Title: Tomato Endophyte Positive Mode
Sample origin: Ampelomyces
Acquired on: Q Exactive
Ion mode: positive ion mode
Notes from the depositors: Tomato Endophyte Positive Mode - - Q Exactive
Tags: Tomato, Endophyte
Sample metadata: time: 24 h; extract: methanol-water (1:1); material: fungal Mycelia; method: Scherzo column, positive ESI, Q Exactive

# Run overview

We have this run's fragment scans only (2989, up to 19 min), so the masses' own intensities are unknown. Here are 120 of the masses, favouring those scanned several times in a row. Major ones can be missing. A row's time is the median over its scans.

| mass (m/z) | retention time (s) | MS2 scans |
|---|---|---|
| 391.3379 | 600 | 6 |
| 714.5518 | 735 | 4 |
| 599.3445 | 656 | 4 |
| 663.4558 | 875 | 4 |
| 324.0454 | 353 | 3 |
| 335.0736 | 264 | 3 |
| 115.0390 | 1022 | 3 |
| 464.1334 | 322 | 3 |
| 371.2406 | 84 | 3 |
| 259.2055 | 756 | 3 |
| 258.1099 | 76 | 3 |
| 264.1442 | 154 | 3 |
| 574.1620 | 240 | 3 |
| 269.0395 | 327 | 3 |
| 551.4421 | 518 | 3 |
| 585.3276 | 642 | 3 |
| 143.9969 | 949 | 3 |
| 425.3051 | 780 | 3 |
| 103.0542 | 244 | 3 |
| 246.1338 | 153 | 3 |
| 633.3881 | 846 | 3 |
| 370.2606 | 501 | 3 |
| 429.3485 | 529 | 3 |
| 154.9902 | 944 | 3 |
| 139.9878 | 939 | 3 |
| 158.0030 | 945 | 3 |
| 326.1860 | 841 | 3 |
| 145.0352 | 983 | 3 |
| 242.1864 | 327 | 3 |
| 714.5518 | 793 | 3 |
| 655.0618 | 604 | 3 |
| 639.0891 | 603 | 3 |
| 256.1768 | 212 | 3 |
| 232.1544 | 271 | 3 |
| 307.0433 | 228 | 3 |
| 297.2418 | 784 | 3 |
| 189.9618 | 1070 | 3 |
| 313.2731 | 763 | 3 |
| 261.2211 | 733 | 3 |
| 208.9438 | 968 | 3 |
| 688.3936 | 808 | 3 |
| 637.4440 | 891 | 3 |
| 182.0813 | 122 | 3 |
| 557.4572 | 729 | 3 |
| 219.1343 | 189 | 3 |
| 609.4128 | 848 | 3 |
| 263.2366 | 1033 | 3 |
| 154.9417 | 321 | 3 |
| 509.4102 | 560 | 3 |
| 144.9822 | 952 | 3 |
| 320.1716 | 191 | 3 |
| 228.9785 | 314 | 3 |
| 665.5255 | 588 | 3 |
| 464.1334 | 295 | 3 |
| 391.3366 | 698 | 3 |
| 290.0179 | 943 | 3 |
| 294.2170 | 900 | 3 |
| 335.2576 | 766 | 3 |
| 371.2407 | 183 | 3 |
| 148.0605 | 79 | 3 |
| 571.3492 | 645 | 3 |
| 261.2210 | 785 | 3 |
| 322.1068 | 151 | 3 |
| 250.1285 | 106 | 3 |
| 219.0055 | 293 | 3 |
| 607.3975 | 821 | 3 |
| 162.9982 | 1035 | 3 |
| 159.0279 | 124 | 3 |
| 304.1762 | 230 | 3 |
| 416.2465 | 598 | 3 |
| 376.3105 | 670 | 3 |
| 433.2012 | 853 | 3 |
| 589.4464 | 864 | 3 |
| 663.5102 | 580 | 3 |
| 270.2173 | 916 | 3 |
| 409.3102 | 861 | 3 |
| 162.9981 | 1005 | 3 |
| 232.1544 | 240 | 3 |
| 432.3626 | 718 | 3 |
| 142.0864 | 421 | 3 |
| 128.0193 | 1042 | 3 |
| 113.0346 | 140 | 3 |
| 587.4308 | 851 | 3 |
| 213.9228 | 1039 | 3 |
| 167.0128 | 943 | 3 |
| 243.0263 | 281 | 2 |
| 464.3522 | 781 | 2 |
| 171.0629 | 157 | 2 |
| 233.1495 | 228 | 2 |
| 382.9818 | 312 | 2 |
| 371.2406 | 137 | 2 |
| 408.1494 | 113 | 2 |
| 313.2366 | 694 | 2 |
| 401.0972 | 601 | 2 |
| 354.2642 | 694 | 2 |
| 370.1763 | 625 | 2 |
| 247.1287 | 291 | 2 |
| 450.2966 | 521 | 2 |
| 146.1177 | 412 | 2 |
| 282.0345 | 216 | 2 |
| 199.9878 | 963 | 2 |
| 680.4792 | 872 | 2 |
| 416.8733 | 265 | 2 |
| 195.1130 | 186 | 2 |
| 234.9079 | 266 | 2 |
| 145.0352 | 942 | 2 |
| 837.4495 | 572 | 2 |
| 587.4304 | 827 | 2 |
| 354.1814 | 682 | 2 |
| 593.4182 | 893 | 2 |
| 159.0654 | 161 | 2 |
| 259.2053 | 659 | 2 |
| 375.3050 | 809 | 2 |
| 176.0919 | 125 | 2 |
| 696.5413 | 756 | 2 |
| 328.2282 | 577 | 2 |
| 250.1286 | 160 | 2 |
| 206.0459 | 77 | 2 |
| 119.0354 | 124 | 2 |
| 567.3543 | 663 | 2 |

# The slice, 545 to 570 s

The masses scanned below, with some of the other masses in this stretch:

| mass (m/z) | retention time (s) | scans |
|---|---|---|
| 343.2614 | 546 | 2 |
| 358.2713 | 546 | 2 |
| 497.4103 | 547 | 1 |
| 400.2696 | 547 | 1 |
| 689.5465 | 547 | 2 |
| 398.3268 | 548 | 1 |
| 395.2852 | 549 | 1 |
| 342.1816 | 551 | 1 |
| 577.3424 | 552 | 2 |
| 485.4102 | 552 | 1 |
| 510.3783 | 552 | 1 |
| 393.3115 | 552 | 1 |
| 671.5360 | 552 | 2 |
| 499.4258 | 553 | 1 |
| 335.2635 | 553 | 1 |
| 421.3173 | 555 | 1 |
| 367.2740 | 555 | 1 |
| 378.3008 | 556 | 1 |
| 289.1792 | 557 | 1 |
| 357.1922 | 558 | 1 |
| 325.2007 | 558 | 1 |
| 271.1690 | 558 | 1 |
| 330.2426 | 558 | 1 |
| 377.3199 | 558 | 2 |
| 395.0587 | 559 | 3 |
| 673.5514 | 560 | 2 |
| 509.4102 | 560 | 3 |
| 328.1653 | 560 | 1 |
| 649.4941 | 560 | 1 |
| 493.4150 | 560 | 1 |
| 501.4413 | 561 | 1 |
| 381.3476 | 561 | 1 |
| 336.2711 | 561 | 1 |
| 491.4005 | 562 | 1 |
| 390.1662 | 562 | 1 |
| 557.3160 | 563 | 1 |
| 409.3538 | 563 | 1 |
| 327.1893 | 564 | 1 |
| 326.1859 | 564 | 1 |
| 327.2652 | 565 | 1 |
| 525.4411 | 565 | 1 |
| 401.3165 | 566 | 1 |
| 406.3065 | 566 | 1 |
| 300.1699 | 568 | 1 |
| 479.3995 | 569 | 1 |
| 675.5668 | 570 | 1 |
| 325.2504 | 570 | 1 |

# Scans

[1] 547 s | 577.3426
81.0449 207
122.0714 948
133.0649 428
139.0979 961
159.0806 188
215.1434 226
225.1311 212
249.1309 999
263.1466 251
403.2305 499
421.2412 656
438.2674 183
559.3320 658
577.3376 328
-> Neutral losses: H2O to 559.3320. Low-mass fragments fit 139.0979 C6H11N4+, 122.0714 C6H8N3+, 81.0449 C4H5N2+. Candidate ion formulas, none certain: C30H49N4O5S+, score 0.27.

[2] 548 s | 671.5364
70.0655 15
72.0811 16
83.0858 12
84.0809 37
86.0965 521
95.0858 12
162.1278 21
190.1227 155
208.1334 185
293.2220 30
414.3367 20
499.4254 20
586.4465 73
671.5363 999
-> Low-mass fragments fit 86.0965 C5H12N+, 84.0809 C5H10N+. Candidate ion formulas, none certain: C41H71N2O5+, score 0.45.

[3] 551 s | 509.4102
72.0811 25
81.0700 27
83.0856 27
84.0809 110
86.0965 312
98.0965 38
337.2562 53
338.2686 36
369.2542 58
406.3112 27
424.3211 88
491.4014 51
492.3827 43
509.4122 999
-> Ion formula C33H53N2O2+; adduct and structure open.
Peak formulas, by exact mass: 509.4122 C33H53N2O2+ precursor; 492.3827 C33H50NO2+ (NH3 lost); 491.4014 C33H51N2O+ (H2O lost); 424.3211 C28H42NO2+ (C5H11N lost); 406.3112 C28H40NO+; 369.2542 C23H33N2O2+; 98.0965 C6H12N+; 86.0965 C5H12N+; 84.0809 C5H10N+; 83.0856 C6H11+; 81.0700 C6H9+; 72.0811 C4H10N+

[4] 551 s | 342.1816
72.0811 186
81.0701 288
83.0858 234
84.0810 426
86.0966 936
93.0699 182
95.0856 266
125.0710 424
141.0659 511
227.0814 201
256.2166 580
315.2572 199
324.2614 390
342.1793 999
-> Low-mass fragments fit 141.0659 C6H9N2O2+, 125.0710 C6H9N2O+, 95.0856 C7H11+, 93.0699 C7H9+, 86.0966 C5H12N+, 84.0810 C5H10N+, 83.0858 C6H11+, 81.0701 C6H9+, 72.0811 C4H10N+.

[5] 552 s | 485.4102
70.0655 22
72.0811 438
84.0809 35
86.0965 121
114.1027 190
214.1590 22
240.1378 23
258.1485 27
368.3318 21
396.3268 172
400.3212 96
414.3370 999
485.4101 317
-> Tentative composition C31H53N2O2+.
Peak formulas, by exact mass: 485.4101 C31H53N2O2+ precursor; 414.3370 C27H44NO2+ (C4H9N lost); 400.3212 C26H42NO2+ (C5H11N lost); 396.3268 C27H42NO+ (C4H11NO lost); 86.0965 C5H12N+; 72.0811 C4H10N+

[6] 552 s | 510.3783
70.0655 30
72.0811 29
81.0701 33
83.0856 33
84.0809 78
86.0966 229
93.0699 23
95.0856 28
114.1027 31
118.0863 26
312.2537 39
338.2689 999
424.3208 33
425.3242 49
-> Candidate ion formulas, none certain: C29H52NO6+, score 0.77. Under C29H52NO6+: fragments: 338.2689 C20H36NO3+, 86.0966 C5H12N+, 84.0809 C5H10N+.

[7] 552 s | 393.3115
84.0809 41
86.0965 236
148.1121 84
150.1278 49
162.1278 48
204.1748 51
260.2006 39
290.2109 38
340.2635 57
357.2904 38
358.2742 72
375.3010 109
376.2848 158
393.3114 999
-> Ion C23H41N2O3+, likely [M+H]+ of C23H40N2O3; structure open.
Peak formulas, by exact mass: 393.3114 C23H41N2O3+ precursor; 376.2848 C23H38NO3+ (NH3 lost); 375.3010 C23H39N2O2+ (H2O lost); 358.2742 C23H36NO2+ (H2O + NH3 lost); 357.2904 C23H37N2O+ (2 H2O lost); 340.2635 C23H34NO+ (2 H2O + NH3 lost); 290.2109 C18H28NO2+; 260.2006 C17H26NO+; 204.1748 C14H22N+; 162.1278 C11H16N+; 150.1278 C10H16N+; 148.1121 C10H14N+; 86.0965 C5H12N+; 84.0809 C5H10N+

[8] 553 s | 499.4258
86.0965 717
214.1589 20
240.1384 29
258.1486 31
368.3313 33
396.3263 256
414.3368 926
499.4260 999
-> Ion formula C32H55N2O2+; adduct and structure open. Class: Steroids and steroid derivatives.
Peak formulas, by exact mass: 499.4260 C32H55N2O2+ precursor; 414.3368 C27H44NO2+ (C5H11N lost); 396.3263 C27H42NO+; 86.0965 C5H12N+

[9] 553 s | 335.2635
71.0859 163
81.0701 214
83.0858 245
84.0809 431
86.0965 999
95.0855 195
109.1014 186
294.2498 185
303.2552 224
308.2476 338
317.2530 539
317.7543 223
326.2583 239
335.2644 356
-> Neutral losses: H2O to 317.2530. Low-mass fragments fit 109.1014 C8H13+, 95.0855 C7H11+, 86.0965 C5H12N+, 84.0809 C5H10N+, 83.0858 C6H11+, 81.0701 C6H9+, 71.0859 C5H11+.

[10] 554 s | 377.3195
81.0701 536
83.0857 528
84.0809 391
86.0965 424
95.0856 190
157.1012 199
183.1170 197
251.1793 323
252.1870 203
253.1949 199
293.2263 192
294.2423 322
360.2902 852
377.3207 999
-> Low-mass fragments fit 157.1012 C12H13+, 95.0856 C7H11+, 86.0965 C5H12N+, 84.0809 C5H10N+, 83.0857 C6H11+, 81.0701 C6H9+.

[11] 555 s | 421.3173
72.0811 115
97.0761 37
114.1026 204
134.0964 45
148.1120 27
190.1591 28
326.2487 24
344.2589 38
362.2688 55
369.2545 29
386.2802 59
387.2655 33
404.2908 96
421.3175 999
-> Ion C23H41N4O3+, likely [M+H]+ of C23H40N4O3; structure open.
Peak formulas, by exact mass: 421.3175 C23H41N4O3+ precursor; 404.2908 C23H38N3O3+ (NH3 lost); 386.2802 C23H36N3O2+ (H2O + NH3 lost); 362.2688 C22H36NO3+ (CH5N3 lost); 344.2589 C22H34NO2+ (CH7N3O lost); 326.2487 C22H32NO+; 190.1591 C13H20N+; 148.1120 C10H14N+; 134.0964 C9H12N+; 114.1026 C5H12N3+; 97.0761 C5H9N2+; 72.0811 C4H10N+

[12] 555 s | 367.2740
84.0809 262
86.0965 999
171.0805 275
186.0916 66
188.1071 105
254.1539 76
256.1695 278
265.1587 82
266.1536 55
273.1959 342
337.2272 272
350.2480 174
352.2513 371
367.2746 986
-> Ion C24H35N2O+, likely [M+H]+ of C24H34N2O; structure open.
Peak formulas, by exact mass: 367.2746 C24H35N2O+ precursor; 352.2513 C23H32N2O+•; 350.2480 C24H32NO+ (NH3 lost); 337.2272 C22H29N2O+ (C2H6 lost); 273.1959 C17H25N2O+ (C7H10 lost); 266.1536 C18H20NO+; 265.1587 C19H21O+; 256.1695 C17H22NO+; 254.1539 C17H20NO+; 188.1071 C12H14NO+; 186.0916 C12H12NO+; 171.0805 C12H11O+; 86.0965 C5H12N+; 84.0809 C5H10N+

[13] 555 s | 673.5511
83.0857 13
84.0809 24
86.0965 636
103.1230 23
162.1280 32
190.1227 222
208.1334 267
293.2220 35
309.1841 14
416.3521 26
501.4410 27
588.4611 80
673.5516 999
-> Tentative composition C41H73N2O5+. Class: Carboxylic acids and derivatives.
Chance of each structure for C41H72N2O5 [M+H]+: CCCCCCCCCCCCCCCCCCCCCCCCCC(=O)NC(CC(C)C)C(=O)NC(Cc1ccc(O)cc1)C(=O)O (in silico): 0.04; CCC=CCC=CCC=CCC=CCCCCCCCCCCC(=O)OC(CCCCC)CCCCCC(=O)NC(CCCN)C(=O)O: 0.04; CCC=CCC=CCC=CCC=CCCCCC(=O)OC(CCCCCCCCC)CCCCCCCC(=O)NC(CCCN)C(=O)O: 0.03; not listed: 0.89
Peak formulas, by exact mass: 673.5516 C41H73N2O5+ precursor; 588.4611 C36H62NO5+ (C5H11N lost); 501.4410 C32H57N2O2+; 416.3521 C27H46NO2+; 293.2220 C17H29N2O2+; 208.1334 C12H18NO2+; 190.1227 C12H16NO+; 162.1280 C11H16N+; 86.0965 C5H12N+

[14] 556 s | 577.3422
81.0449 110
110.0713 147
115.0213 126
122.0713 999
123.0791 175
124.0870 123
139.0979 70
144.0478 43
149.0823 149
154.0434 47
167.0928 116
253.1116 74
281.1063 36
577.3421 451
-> Low-mass fragments fit 167.0928 C7H11N4O+, 149.0823 C7H9N4+, 139.0979 C6H11N4+, 124.0870 C6H10N3+, 122.0713 C6H8N3+, 110.0713 C5H8N3+, 81.0449 C4H5N2+. Candidate ion formulas, none certain: C30H49N4O5S+, score 0.24.

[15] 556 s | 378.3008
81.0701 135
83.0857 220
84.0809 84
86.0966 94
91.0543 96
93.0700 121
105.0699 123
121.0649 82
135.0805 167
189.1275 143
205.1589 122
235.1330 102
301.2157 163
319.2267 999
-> Ion formula C23H40NO3+; adduct and structure open.
Peak formulas, by exact mass: 319.2267 C20H31O3+ (C3H9N lost); 301.2157 C20H29O2+; 235.1330 C14H19O3+; 205.1589 C14H21O+; 189.1275 C13H17O+; 135.0805 C9H11O+; 121.0649 C8H9O+; 105.0699 C8H9+; 93.0700 C7H9+; 91.0543 C7H7+; 86.0966 C5H12N+; 84.0809 C5H10N+; 83.0857 C6H11+; 81.0701 C6H9+

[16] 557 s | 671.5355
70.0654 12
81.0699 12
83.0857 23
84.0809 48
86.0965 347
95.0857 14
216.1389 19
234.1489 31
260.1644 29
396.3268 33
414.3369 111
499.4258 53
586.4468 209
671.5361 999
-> Candidate ion formulas, none certain: C41H71N2O5+, score 0.79. Top candidate: [M+H]+ of C41H70N2O5. Under C41H71N2O5+: assigned product ions: 586.4468 C36H60NO5+, 499.4258 C32H55N2O2+, 414.3369 C27H44NO2+, 396.3268 C27H42NO+, 260.1644 C16H22NO2+, 234.1489 C14H20NO2+, 216.1389 C14H18NO+, 95.0857 C7H11+, 86.0965 C5H12N+, 84.0809 C5H10N+, 83.0857 C6H11+.

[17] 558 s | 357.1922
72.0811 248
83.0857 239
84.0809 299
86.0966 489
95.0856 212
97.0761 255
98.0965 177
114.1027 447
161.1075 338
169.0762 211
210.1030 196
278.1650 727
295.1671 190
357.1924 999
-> Tentative composition C19H25N4O3+.
Peak formulas, by exact mass: 357.1924 C19H25N4O3+ precursor; 295.1671 C18H21N3O+•; 278.1650 C18H20N3+ (CH5NO3 lost); 210.1030 C13H12N3+; 169.0762 C11H9N2+; 161.1075 C10H13N2+; 114.1027 C5H12N3+; 98.0965 C6H12N+; 97.0761 C5H9N2+; 95.0856 C7H11+; 86.0966 C5H12N+; 84.0809 C5H10N+; 83.0857 C6H11+; 72.0811 C4H10N+

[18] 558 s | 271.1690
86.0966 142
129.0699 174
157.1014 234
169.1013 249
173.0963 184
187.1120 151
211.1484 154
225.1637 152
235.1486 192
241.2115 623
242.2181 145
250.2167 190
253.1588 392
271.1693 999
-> Neutral losses: H2O to 253.1588, 2 H2O to 235.1486, CH2O2 to 225.1637, C2H4O2 to 211.1484. Low-mass fragments fit 169.1013 C13H13+, 157.1014 C12H13+, 129.0699 C10H9+, 86.0966 C5H12N+.

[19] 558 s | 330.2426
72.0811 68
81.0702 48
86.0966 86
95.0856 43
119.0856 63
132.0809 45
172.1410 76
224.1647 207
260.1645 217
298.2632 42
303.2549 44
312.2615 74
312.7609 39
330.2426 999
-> Tentative composition C21H32NO2+. Another ion of the same compound would help confirm this.
Peak formulas, by exact mass: 330.2426 C21H32NO2+ precursor; 260.1645 C16H22NO2+ (C5H10 lost); 224.1647 C13H22NO2+; 132.0809 C9H10N+; 119.0856 C9H11+; 95.0856 C7H11+; 86.0966 C5H12N+; 81.0702 C6H9+; 72.0811 C4H10N+

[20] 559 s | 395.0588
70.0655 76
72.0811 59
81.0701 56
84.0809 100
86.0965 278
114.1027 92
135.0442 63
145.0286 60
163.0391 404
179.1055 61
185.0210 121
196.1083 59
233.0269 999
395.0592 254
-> Low-mass fragments fit 114.1027 C5H12N3+, 86.0965 C5H12N+, 84.0809 C5H10N+, 81.0701 C6H9+, 72.0811 C4H10N+, 70.0655 C4H8N+. Candidate ion formulas, none certain: C14H15N6O4S2+, score 0.36.

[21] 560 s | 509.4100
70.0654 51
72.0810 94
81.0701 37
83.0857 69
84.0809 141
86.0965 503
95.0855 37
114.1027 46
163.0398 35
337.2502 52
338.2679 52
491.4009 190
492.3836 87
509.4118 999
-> Ion formula C33H53N2O2+; adduct and structure open.
Peak formulas, by exact mass: 509.4118 C33H53N2O2+ precursor; 492.3836 C33H50NO2+ (NH3 lost); 491.4009 C33H51N2O+ (H2O lost); 95.0855 C7H11+; 86.0965 C5H12N+; 84.0809 C5H10N+; 83.0857 C6H11+; 81.0701 C6H9+; 72.0810 C4H10N+; 70.0654 C4H8N+

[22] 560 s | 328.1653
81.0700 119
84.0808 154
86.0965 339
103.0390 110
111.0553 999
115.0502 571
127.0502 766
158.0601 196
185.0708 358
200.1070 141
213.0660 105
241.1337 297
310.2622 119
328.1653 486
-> Ion C18H22N3O3+, likely [M+H]+ of C18H21N3O3; structure open.
Peak formulas, by exact mass: 328.1653 C18H22N3O3+ precursor; 241.1337 C15H17N2O+ (C3H5NO2 lost); 213.0660 C12H9N2O2+; 200.1070 C13H14NO+; 185.0708 C11H9N2O+; 158.0601 C10H8NO+; 127.0502 C5H7N2O2+; 115.0502 C4H7N2O2+; 111.0553 C5H7N2O+; 103.0390 C4H7O3+; 86.0965 C5H12N+; 84.0808 C5H10N+; 81.0700 C6H9+

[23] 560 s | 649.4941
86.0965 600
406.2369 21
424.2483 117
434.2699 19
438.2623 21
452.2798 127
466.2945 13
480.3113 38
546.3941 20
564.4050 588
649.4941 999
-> Low-mass fragments fit 86.0965 C5H12N+. Candidate ion formulas, none certain: C41H65N2O4+, score 0.41.

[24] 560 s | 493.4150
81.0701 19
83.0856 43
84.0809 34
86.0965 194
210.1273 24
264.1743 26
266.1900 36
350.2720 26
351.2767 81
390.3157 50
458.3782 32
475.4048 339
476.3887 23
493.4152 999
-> Tentative composition C33H53N2O+.
Peak formulas, by exact mass: 493.4152 C33H53N2O+ precursor; 476.3887 C33H50NO+ (NH3 lost); 475.4048 C33H51N2+ (H2O lost); 458.3782 C33H48N+ (H2O + NH3 lost); 390.3157 C28H40N+; 266.1900 C19H24N+; 264.1743 C19H22N+; 210.1273 C15H16N+; 86.0965 C5H12N+; 84.0809 C5H10N+; 83.0856 C6H11+; 81.0701 C6H9+

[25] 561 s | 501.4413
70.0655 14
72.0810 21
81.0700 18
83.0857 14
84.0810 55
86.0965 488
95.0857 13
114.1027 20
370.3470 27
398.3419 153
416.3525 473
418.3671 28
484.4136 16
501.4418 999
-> C32H57N2O2+ fits the precursor's mass; [M+H]+ of C32H56N2O2. Structure not assigned.
Peak formulas, by exact mass: 501.4418 C32H57N2O2+ precursor; 418.3671 C27H48NO2+ (C5H9N lost); 416.3525 C27H46NO2+ (C5H11N lost); 398.3419 C27H44NO+; 370.3470 C26H44N+; 86.0965 C5H12N+; 84.0810 C5H10N+; 72.0810 C4H10N+

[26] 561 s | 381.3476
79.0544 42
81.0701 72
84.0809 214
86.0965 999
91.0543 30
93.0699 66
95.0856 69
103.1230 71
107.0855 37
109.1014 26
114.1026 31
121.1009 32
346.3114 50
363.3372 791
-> Ion formula C23H45N2O2+; adduct and structure open.
Peak formulas, by exact mass: 363.3372 C23H43N2O+ (H2O lost); 346.3114 C23H40NO+ (H2O + NH3 lost); 103.1230 C5H15N2+; 95.0856 C7H11+; 93.0699 C7H9+; 86.0965 C5H12N+; 84.0809 C5H10N+; 81.0701 C6H9+; 79.0544 C6H7+

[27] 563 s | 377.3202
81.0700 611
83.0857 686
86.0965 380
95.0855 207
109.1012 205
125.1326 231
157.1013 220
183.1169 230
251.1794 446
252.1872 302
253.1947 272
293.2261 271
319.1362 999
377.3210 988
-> Low-mass fragments fit 157.1013 C12H13+, 125.1326 C9H17+, 109.1012 C8H13+, 95.0855 C7H11+, 86.0965 C5H12N+, 83.0857 C6H11+, 81.0700 C6H9+.

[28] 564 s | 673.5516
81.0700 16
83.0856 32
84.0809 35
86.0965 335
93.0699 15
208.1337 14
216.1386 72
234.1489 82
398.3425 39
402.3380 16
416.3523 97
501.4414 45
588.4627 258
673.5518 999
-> Tentative composition C41H73N2O5+.
Peak formulas, by exact mass: 673.5518 C41H73N2O5+ precursor; 588.4627 C36H62NO5+ (C5H11N lost); 501.4414 C32H57N2O2+; 416.3523 C27H46NO2+; 402.3380 C26H44NO2+; 398.3425 C27H44NO+; 234.1489 C14H20NO2+; 216.1386 C14H18NO+; 208.1337 C12H18NO2+; 93.0699 C7H9+; 86.0965 C5H12N+; 84.0809 C5H10N+; 83.0856 C6H11+; 81.0700 C6H9+

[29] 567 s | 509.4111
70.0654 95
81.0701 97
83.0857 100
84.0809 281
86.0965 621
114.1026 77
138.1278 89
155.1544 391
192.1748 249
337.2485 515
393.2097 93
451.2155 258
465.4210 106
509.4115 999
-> Ion formula C33H53N2O2+; adduct and structure open. A better scan would help confirm this.
Peak formulas, by exact mass: 509.4115 C33H53N2O2+ precursor; 465.4210 C32H53N2+ (CO2 lost); 192.1748 C13H22N+; 155.1544 C9H19N2+; 138.1278 C9H16N+; 86.0965 C5H12N+; 84.0809 C5H10N+; 83.0857 C6H11+; 81.0701 C6H9+; 70.0654 C4H8N+

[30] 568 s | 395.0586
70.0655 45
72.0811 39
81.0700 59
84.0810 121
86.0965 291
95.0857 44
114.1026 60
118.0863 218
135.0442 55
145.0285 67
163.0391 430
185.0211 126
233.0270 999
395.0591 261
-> Low-mass fragments fit 118.0863 C5H12NO2+, 114.1026 C5H12N3+, 86.0965 C5H12N+, 84.0810 C5H10N+, 81.0700 C6H9+. Candidate ion formulas, none certain: C14H15N6O4S2+, score 0.22.

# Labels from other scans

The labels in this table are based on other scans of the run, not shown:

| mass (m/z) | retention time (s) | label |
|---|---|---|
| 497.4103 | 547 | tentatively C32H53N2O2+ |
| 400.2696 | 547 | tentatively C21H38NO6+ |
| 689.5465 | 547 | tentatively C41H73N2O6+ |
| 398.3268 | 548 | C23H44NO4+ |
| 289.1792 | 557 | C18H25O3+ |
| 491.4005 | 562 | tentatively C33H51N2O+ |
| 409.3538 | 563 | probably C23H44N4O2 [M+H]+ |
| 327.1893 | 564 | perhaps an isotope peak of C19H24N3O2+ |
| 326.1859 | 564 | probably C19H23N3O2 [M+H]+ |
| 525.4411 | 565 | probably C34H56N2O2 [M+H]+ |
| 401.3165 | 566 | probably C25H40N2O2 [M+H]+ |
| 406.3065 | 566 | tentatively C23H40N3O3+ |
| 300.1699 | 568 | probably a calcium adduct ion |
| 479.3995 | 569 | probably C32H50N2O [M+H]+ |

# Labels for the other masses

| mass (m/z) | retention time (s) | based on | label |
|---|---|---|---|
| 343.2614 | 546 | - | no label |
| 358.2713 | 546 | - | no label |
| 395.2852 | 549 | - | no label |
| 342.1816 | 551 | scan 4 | no label |
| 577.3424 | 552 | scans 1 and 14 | no label |
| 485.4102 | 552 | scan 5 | tentatively C31H53N2O2+ |
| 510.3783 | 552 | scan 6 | no label |
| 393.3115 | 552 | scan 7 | probably C23H40N2O3 [M+H]+ |
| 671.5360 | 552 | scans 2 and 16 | no label |
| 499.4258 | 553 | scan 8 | C32H55N2O2+ |
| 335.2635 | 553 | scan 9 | no label |
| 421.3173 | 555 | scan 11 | probably C23H40N4O3 [M+H]+ |
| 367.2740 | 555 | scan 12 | probably C24H34N2O [M+H]+ |
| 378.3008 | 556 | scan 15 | C23H40NO3+ |
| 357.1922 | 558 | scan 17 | tentatively C19H25N4O3+ |
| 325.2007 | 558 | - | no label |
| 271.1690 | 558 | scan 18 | no label |
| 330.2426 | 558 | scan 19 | tentatively C21H32NO2+ |
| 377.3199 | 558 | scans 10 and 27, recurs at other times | no label (perhaps background, or a peak's tail) |
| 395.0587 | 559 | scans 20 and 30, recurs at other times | no label (perhaps background, or a peak's tail) |
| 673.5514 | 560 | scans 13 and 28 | tentatively C41H73N2O5+ |
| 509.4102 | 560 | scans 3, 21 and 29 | C33H53N2O2+ |
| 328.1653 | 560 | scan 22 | probably C18H21N3O3 [M+H]+ |
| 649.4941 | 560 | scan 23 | no label |
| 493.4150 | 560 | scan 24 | tentatively C33H53N2O+ |
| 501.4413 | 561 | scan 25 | probably C32H56N2O2 [M+H]+ |
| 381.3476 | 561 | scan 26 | C23H45N2O2+ |
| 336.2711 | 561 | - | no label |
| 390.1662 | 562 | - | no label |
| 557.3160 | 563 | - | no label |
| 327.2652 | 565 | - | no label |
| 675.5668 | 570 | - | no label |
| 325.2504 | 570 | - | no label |